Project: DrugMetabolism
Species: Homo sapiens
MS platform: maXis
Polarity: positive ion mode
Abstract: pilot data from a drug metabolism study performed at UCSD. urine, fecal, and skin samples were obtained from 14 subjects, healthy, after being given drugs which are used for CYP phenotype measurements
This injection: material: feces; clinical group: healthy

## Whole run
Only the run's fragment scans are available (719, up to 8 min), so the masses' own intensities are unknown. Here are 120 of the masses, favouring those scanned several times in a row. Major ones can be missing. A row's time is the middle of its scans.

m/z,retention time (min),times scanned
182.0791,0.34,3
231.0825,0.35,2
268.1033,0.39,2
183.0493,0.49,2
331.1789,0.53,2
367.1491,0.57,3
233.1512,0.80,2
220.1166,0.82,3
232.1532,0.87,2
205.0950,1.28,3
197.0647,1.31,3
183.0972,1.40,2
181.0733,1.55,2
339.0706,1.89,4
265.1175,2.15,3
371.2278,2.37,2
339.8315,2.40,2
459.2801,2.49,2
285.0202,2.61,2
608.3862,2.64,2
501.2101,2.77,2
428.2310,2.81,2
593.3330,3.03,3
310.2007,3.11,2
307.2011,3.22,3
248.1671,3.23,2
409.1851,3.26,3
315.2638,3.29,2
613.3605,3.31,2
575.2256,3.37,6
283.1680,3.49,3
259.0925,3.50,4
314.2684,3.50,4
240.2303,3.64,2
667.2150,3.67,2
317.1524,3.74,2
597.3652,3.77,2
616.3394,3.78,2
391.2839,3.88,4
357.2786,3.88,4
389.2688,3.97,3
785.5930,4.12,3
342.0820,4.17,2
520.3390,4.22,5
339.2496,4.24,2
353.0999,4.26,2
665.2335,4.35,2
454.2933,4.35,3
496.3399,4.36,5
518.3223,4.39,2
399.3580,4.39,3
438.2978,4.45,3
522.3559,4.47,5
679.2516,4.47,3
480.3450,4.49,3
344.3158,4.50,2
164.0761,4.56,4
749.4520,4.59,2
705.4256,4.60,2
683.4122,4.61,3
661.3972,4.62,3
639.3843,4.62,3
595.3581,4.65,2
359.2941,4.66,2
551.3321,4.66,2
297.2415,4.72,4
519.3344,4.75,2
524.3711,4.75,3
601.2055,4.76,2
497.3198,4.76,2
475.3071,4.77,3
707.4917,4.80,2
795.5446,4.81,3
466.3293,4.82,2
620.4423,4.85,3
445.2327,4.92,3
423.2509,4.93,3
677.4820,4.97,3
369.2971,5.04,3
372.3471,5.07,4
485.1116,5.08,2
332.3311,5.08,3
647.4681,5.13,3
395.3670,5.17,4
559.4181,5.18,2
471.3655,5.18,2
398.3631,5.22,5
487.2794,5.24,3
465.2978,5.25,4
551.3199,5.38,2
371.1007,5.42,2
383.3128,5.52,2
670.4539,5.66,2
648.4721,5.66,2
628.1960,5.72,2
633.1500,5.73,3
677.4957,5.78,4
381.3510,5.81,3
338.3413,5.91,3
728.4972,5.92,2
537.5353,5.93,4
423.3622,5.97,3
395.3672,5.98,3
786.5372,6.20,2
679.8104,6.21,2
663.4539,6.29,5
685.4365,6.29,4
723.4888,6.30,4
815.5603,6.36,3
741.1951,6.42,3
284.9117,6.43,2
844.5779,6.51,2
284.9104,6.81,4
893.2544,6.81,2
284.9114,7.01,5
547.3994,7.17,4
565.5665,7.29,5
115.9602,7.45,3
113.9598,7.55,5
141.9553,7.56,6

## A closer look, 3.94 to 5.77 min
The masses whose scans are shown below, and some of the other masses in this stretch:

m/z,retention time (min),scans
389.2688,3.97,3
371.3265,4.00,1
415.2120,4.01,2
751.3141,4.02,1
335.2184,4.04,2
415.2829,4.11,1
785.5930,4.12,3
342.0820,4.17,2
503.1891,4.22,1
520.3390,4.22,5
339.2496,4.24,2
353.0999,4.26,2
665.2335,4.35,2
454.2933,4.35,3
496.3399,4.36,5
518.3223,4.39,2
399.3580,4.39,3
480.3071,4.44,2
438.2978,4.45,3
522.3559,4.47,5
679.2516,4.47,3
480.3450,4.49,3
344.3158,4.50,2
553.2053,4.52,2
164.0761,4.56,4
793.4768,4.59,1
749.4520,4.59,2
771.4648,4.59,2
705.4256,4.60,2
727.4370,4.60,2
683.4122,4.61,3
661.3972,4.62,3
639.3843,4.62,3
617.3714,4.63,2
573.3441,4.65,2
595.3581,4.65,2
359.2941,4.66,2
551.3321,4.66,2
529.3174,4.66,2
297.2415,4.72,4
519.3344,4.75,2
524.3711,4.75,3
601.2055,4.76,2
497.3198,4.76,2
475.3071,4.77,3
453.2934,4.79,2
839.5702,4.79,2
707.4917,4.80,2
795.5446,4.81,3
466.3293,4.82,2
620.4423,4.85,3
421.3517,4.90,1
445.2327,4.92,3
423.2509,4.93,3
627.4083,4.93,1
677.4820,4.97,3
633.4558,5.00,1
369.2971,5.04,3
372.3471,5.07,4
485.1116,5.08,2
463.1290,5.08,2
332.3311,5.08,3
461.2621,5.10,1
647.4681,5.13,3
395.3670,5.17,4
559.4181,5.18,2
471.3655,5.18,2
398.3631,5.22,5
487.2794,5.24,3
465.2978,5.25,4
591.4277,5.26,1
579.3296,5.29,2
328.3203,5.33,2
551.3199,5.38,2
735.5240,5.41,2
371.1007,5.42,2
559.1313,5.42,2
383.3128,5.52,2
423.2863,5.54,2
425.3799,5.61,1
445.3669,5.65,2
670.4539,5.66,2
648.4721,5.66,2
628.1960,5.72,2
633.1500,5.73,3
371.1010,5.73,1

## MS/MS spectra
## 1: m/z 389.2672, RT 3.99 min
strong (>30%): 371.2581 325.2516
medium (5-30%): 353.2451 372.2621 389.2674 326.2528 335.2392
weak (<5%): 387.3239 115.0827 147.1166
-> [M+H]+ of C24H36O4; a weak lead is 3,12-Diketocholanic acid, CC(CCC(=O)O)C1CCC2C3CCC4CC(=O)CCC4(C)C3CC(=O)C12C or something close to it. Likely class: Steroids and steroid derivatives.
Peaks: 147.1166 C11H15+; 325.2516 C23H33O+ loss of CH2O2 + H2O; 353.2451 C24H33O2+ loss of 2 H2O; 371.2581 C24H35O3+ loss of H2O; 389.2674 C24H37O4+ (precursor)
Ranked candidates for C24H36O4 [M+H]+: 3,12-Diketocholanic acid, CC(CCC(=O)O)C1CCC2C3CCC4CC(=O)CCC4(C)C3CC(=O)C12C 32%; 7,12-Dioxo-5beta-cholan-24-oic acid, CC(CCC(=O)O)C1CCC2C3C(=O)CC4CCCCC4(C)C3CC(=O)C12C 5%; none of these 63%

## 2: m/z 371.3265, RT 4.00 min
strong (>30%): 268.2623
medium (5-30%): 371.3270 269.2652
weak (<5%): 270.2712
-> Best ion formula, uncertain: C21H43N2O3+.
Peaks: 268.2623 C17H34NO+; 371.3270 C21H43N2O3+ (precursor)

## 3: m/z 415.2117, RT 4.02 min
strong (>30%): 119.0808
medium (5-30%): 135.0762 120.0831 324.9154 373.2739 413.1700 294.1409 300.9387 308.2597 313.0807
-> C24H31O6+; most likely C24H30O6 as [M+H]+. No structure assigned. Much of the strong signal is not assigned to this ion.

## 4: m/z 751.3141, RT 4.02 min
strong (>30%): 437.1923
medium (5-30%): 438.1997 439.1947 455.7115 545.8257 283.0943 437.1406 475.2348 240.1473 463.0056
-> Formula candidates: C44H47O11+, score 0.19. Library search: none.

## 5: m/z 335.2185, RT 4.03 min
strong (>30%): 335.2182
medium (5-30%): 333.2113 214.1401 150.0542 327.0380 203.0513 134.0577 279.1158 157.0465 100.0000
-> Best ion formula, uncertain: C18H32NaO4+. This scan alone may not settle the call.

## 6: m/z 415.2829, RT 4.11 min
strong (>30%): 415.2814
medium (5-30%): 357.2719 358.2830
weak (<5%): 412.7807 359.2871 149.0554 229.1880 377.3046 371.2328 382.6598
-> Best ion formula, uncertain: C24H40NaO4+. Likely class: Steroids and steroid derivatives. This scan alone may not settle the call.
Peaks: 149.0554 C7H10NaO2+; 357.2719 C22H38NaO2+ loss of C2H2O2; 415.2814 C24H40NaO4+ (precursor)

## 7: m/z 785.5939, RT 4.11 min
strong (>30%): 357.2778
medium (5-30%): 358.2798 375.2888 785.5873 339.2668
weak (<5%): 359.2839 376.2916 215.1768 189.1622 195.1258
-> Composition C48H81O8+; not identified further. Likely class: Steroids and steroid derivatives.
Peaks: 339.2668 C24H35O+; 357.2778 C24H37O2+; 375.2888 C24H39O3+; 785.5873 C48H81O8+ (precursor)

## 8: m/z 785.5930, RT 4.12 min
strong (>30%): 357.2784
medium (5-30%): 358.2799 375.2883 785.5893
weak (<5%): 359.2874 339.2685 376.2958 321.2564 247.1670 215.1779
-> Composition C48H81O8+; not identified further. Likely class: Steroids and steroid derivatives.
Peaks: 339.2685 C24H35O+; 357.2784 C24H37O2+; 375.2883 C24H39O3+; 785.5893 C48H81O8+ (precursor)

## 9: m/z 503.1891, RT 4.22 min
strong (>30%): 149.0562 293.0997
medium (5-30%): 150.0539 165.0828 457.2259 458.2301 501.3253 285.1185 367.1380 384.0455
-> Best ion formula, uncertain: C26H31O10+. This scan alone may not settle the call. Much of the strong signal is not assigned to this ion.

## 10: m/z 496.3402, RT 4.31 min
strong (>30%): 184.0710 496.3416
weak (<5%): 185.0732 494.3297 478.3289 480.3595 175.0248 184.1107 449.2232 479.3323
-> Composition C24H51NO7P+; not identified further. Likely class: Glycerophospholipids.
Peaks: 184.0710 C5H15NO4P+; 496.3416 C24H51NO7P+ (precursor)

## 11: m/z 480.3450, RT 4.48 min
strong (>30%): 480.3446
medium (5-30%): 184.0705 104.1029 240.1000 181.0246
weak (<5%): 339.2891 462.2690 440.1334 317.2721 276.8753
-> Composition C24H51NO6P+; not identified further.

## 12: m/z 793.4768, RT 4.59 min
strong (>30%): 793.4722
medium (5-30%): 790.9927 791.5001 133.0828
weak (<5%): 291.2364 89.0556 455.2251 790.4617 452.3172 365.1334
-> Best ion formula, uncertain: C36H73O18+.

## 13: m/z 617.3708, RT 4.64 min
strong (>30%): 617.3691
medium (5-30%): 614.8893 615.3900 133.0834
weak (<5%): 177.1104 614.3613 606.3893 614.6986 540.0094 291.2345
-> Best ion formula, uncertain: C28H57O14+. This scan alone may not settle the call.

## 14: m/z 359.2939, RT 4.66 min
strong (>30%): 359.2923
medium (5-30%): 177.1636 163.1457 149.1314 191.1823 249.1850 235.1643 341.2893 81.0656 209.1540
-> Composition C24H39O2+; not identified further.

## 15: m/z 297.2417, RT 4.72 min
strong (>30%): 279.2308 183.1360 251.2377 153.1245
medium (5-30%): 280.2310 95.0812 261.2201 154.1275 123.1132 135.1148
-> C18H33O3+; most likely C18H32O3 as [M+H]+. No structure assigned.
Peaks: 135.1148 C10H15+; 183.1360 C11H19O2+; 251.2377 C17H31O+ loss of CH2O2; 261.2201 C18H29O+ loss of 2 H2O; 279.2308 C18H31O2+ loss of H2O

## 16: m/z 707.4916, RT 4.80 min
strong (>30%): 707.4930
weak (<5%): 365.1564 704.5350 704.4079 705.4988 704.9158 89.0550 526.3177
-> Best ion formula, uncertain: C35H72NaO12+. Another ion of the same compound would help confirm this.

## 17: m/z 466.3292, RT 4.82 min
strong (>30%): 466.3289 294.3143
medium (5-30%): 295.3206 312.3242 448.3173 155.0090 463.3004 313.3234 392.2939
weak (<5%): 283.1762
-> Likely the lipid LPE O-18:1 (C23H48NO6P, [M+H]+).
Peaks: 155.0090 C3H8O5P+; 294.3143 C20H40N+; 312.3242 C20H42NO+; 392.2939 C20H43NO4P+ loss of C3H6O2; 448.3173 C23H47NO5P+ loss of H2O; 466.3289 C23H49NO6P+ (precursor)

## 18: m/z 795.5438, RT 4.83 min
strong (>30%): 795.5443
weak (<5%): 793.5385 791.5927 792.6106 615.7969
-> Best ion formula, uncertain: C39H80NaO14+. Another ion of the same compound would help confirm this.

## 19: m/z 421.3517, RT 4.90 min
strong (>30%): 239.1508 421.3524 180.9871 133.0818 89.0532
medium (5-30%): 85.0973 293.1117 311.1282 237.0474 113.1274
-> Composition C23H49O6+; not identified further. This scan alone may not settle the call. Much of the strong signal is not assigned to this ion.

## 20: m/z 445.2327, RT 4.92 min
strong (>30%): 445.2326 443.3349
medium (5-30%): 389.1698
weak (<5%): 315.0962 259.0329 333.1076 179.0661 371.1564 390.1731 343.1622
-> Best ion formula, uncertain: C20H39NaO7P+.

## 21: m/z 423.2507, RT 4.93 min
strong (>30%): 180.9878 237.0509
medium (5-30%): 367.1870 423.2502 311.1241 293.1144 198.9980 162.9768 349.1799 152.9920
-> [M+H]+ of C20H39O7P, probably dibutyl 2-dibutoxyphosphorylbutanedioate, CCCCOC(=O)CC(C(=O)OCCCC)P(=O)(OCCCC)OCCCC.
Peaks: 162.9768 C4H4O5P+; 180.9878 C4H6O6P+; 198.9980 C4H8O7P+; 237.0509 C8H14O6P+; 293.1144 C12H22O6P+; 311.1241 C12H24O7P+; 367.1870 C16H32O7P+ loss of C4H8; 423.2502 C20H40O7P+ (precursor)
Ranked candidates for C20H39O7P [M+H]+: dibutyl 2-dibutoxyphosphorylbutanedioate, CCCCOC(=O)CC(C(=O)OCCCC)P(=O)(OCCCC)OCCCC 76%; none of these 24%

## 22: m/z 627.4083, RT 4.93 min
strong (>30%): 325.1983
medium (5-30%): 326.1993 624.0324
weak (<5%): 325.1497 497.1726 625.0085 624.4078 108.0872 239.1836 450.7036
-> [2M+Na]+ of C16H30O5; best candidate, uncertain: dibutyl 2-butoxybutanedioate, CCCCOC(=O)CC(OCCCC)C(=O)OCCCC. Another ion of the same compound would help confirm this.

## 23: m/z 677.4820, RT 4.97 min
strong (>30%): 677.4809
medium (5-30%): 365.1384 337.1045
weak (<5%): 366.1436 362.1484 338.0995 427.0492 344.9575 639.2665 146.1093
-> Best ion formula, uncertain: C34H70NaO11+. Another ion of the same compound would help confirm this.

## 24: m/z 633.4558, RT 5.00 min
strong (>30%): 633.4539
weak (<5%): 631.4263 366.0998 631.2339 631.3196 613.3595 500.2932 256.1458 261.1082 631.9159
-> Best ion formula, uncertain: C32H66NaO10+. Another ion of the same compound would help confirm this.

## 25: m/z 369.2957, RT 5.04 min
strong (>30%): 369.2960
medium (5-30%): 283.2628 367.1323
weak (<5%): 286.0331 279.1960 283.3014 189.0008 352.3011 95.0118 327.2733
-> Best ion formula, uncertain: C22H41O4+. This scan alone may not settle the call.
Peaks: 95.0118 C5H3O2+; 283.2628 C18H35O2+ loss of C4H6O2; 369.2960 C22H41O4+ (precursor)

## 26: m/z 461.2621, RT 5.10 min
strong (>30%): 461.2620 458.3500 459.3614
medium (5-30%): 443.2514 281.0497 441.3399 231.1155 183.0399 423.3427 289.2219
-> Precursor loses H2O to 443.2514. No formula scored well. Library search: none.

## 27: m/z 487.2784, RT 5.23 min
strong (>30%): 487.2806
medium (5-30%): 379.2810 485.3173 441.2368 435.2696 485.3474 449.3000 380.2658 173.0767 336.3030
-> Composition C23H45NaO7P+; not identified further. Another ion of the same compound would help confirm this.

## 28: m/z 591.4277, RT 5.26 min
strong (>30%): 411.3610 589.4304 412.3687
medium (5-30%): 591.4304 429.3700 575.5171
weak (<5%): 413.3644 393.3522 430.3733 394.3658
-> C35H59O7+; most likely C35H58O7 as [M+H]+. No structure assigned.
Peaks: 393.3522 C29H45+; 411.3610 C29H47O+; 429.3700 C29H49O2+
Ranked candidates for C35H58O7 [M+H]+: CCC(CCC(C)C1CCC2C3C(=O)C=C4CC(OC5OC(CO)C(O)C(O)C5O)CCC4(C)C3CCC12C)C(C)C 47%; none of these 53%

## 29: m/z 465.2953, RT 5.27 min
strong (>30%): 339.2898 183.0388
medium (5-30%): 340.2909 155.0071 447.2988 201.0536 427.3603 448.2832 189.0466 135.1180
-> Best ion formula, uncertain: C25H41N2O6+.
Peaks: 155.0071 C5H3N2O4+; 183.0388 C7H7N2O4+; 201.0536 C12H9O3+; 339.2898 C21H39O3+

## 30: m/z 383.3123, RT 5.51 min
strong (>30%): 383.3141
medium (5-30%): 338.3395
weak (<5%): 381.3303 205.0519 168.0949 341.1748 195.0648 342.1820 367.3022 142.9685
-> Best ion formula, uncertain: C21H44NaO4+. Another ion of the same compound would help confirm this.

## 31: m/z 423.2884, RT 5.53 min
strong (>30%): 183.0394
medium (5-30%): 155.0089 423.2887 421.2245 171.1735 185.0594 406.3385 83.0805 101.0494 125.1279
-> Formula candidates: C21H44O6P+, score 0.24. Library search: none.

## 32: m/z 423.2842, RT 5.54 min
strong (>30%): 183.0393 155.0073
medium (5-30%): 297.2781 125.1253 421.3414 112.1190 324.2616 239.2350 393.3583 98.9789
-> Formula candidates: C23H39N2O5+, score 0.15. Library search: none.

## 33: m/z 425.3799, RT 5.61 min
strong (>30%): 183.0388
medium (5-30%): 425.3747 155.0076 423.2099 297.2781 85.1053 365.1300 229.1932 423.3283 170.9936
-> Best ion formula, uncertain: C30H49O+. This scan alone may not settle the call. Much of the strong signal is not assigned to this ion.

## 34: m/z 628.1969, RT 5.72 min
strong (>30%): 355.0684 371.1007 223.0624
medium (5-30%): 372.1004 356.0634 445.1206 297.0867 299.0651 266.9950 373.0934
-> Likely siloxane background ion.

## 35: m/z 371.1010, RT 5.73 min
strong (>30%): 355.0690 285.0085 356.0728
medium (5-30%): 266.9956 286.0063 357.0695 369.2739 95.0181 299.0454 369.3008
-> Likely siloxane background ion.

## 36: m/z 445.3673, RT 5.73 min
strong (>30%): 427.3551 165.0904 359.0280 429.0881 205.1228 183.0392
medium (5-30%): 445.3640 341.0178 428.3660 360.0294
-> Best ion formula, uncertain: C29H49O3+.

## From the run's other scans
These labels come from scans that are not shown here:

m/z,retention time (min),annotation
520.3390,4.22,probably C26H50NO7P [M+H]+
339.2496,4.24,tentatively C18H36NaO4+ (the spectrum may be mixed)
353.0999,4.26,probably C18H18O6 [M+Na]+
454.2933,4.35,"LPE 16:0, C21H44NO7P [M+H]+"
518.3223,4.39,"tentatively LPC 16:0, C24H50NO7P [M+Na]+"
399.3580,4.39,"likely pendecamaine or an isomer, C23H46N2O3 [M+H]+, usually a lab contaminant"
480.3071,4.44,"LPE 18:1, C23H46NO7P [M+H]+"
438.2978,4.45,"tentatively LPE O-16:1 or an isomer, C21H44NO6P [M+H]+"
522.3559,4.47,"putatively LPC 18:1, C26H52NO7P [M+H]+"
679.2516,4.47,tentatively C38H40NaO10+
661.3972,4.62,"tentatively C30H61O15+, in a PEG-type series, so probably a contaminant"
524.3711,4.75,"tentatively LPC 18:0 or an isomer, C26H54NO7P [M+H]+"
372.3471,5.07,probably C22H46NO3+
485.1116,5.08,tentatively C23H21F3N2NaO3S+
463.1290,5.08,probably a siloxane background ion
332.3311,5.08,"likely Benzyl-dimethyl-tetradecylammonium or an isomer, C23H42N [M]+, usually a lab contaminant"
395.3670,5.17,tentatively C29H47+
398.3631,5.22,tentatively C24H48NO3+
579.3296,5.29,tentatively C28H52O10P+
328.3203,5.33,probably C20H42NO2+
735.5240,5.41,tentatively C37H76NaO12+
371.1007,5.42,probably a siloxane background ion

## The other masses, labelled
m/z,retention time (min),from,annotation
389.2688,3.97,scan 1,"tentatively 3,12-Diketocholanic acid or an isomer, C24H36O4 [M+H]+"
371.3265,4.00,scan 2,tentatively C21H43N2O3+
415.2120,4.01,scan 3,probably C24H30O6 [M+H]+ (the spectrum may be mixed)
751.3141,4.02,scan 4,unknown
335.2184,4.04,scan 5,tentatively C18H32NaO4+
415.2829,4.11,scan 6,tentatively C24H40NaO4+
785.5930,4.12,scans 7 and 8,C48H81O8+
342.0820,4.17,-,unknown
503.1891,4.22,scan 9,tentatively C26H31O10+ (the spectrum may be mixed)
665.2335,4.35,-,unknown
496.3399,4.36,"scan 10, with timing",probably [M+H]+ of the molecule that gives 518.3223 (tentatively LPC 16:0)
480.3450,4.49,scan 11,probably C24H51NO6P+
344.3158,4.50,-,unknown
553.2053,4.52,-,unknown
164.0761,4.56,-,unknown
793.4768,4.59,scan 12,"tentatively C36H73O18+, in a PEG-type series, so probably a contaminant"
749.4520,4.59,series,"likely an ethoxylated polymer, in a series with steps of C2H4O"
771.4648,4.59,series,"likely an ethoxylated polymer, in a series with steps of C2H4O"
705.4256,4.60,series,"likely an ethoxylated polymer, in a series with steps of C2H4O"
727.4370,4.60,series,"likely an ethoxylated polymer, in a series with steps of C2H4O"
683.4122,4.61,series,"likely an ethoxylated polymer, in a series with steps of C2H4O"
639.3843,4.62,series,"likely an ethoxylated polymer, in a series with steps of C2H4O"
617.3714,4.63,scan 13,"tentatively C28H57O14+, in a PEG-type series, so probably a contaminant"
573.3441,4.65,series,"likely an ethoxylated polymer, in a series with steps of C2H4O"
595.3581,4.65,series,"likely an ethoxylated polymer, in a series with steps of C2H4O"
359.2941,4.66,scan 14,probably C24H39O2+
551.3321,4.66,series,"likely an ethoxylated polymer, in a series with steps of C2H4O"
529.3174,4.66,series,"likely an ethoxylated polymer, in a series with steps of C2H4O"
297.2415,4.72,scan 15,probably C18H32O3 [M+H]+
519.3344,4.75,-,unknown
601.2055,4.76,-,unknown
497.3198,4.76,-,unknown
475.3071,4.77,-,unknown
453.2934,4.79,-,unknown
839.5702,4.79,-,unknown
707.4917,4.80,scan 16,tentatively C35H72NaO12+
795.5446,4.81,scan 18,tentatively C39H80NaO14+
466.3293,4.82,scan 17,"likely LPE O-18:1, C23H48NO6P [M+H]+"
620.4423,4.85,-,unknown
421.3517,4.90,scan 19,probably C23H49O6+ (the spectrum may be mixed)
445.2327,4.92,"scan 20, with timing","probably [M+Na]+ of the molecule that gives 423.2509 (likely dibutyl 2-dibutoxyphosphorylbutanedioate), usually a lab contaminant"
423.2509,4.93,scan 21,"likely dibutyl 2-dibutoxyphosphorylbutanedioate, C20H39O7P [M+H]+, usually a lab contaminant"
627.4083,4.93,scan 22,"tentatively dibutyl 2-butoxybutanedioate, C16H30O5 [2M+Na]+, usually a lab contaminant"
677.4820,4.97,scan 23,tentatively C34H70NaO11+
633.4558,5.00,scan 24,tentatively C32H66NaO10+
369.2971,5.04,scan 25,tentatively C22H41O4+
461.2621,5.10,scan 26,unknown
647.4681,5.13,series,"likely an ethoxylated polymer, in a series with steps of C2H4O"
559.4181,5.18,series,"likely an ethoxylated polymer, in a series with steps of C2H4O"
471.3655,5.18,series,"likely an ethoxylated polymer, in a series with steps of C2H4O"
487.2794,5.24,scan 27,probably C23H45NaO7P+
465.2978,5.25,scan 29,tentatively C25H41N2O6+
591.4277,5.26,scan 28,probably C35H58O7 [M+H]+
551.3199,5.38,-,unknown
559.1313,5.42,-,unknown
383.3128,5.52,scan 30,tentatively C21H44NaO4+
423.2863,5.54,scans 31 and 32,unknown
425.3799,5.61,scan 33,tentatively C30H49O+ (the spectrum may be mixed)
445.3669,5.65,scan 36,tentatively C29H49O3+
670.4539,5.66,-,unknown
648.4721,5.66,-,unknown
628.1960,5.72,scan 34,probably a siloxane background ion
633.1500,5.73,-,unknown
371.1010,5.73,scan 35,probably a siloxane background ion

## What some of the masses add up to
- At 4.39 min, 2 masses probably come from one molecule, tentatively LPC 16:0 (C24H50NO7P): 518.3223 [M+Na]+ and 496.3399 [M+H]+.
- At 4.93 min, 2 masses probably come from one molecule, likely dibutyl 2-dibutoxyphosphorylbutanedioate (C20H39O7P), usually a lab contaminant: 423.2509 [M+H]+ and 445.2327 [M+Na]+.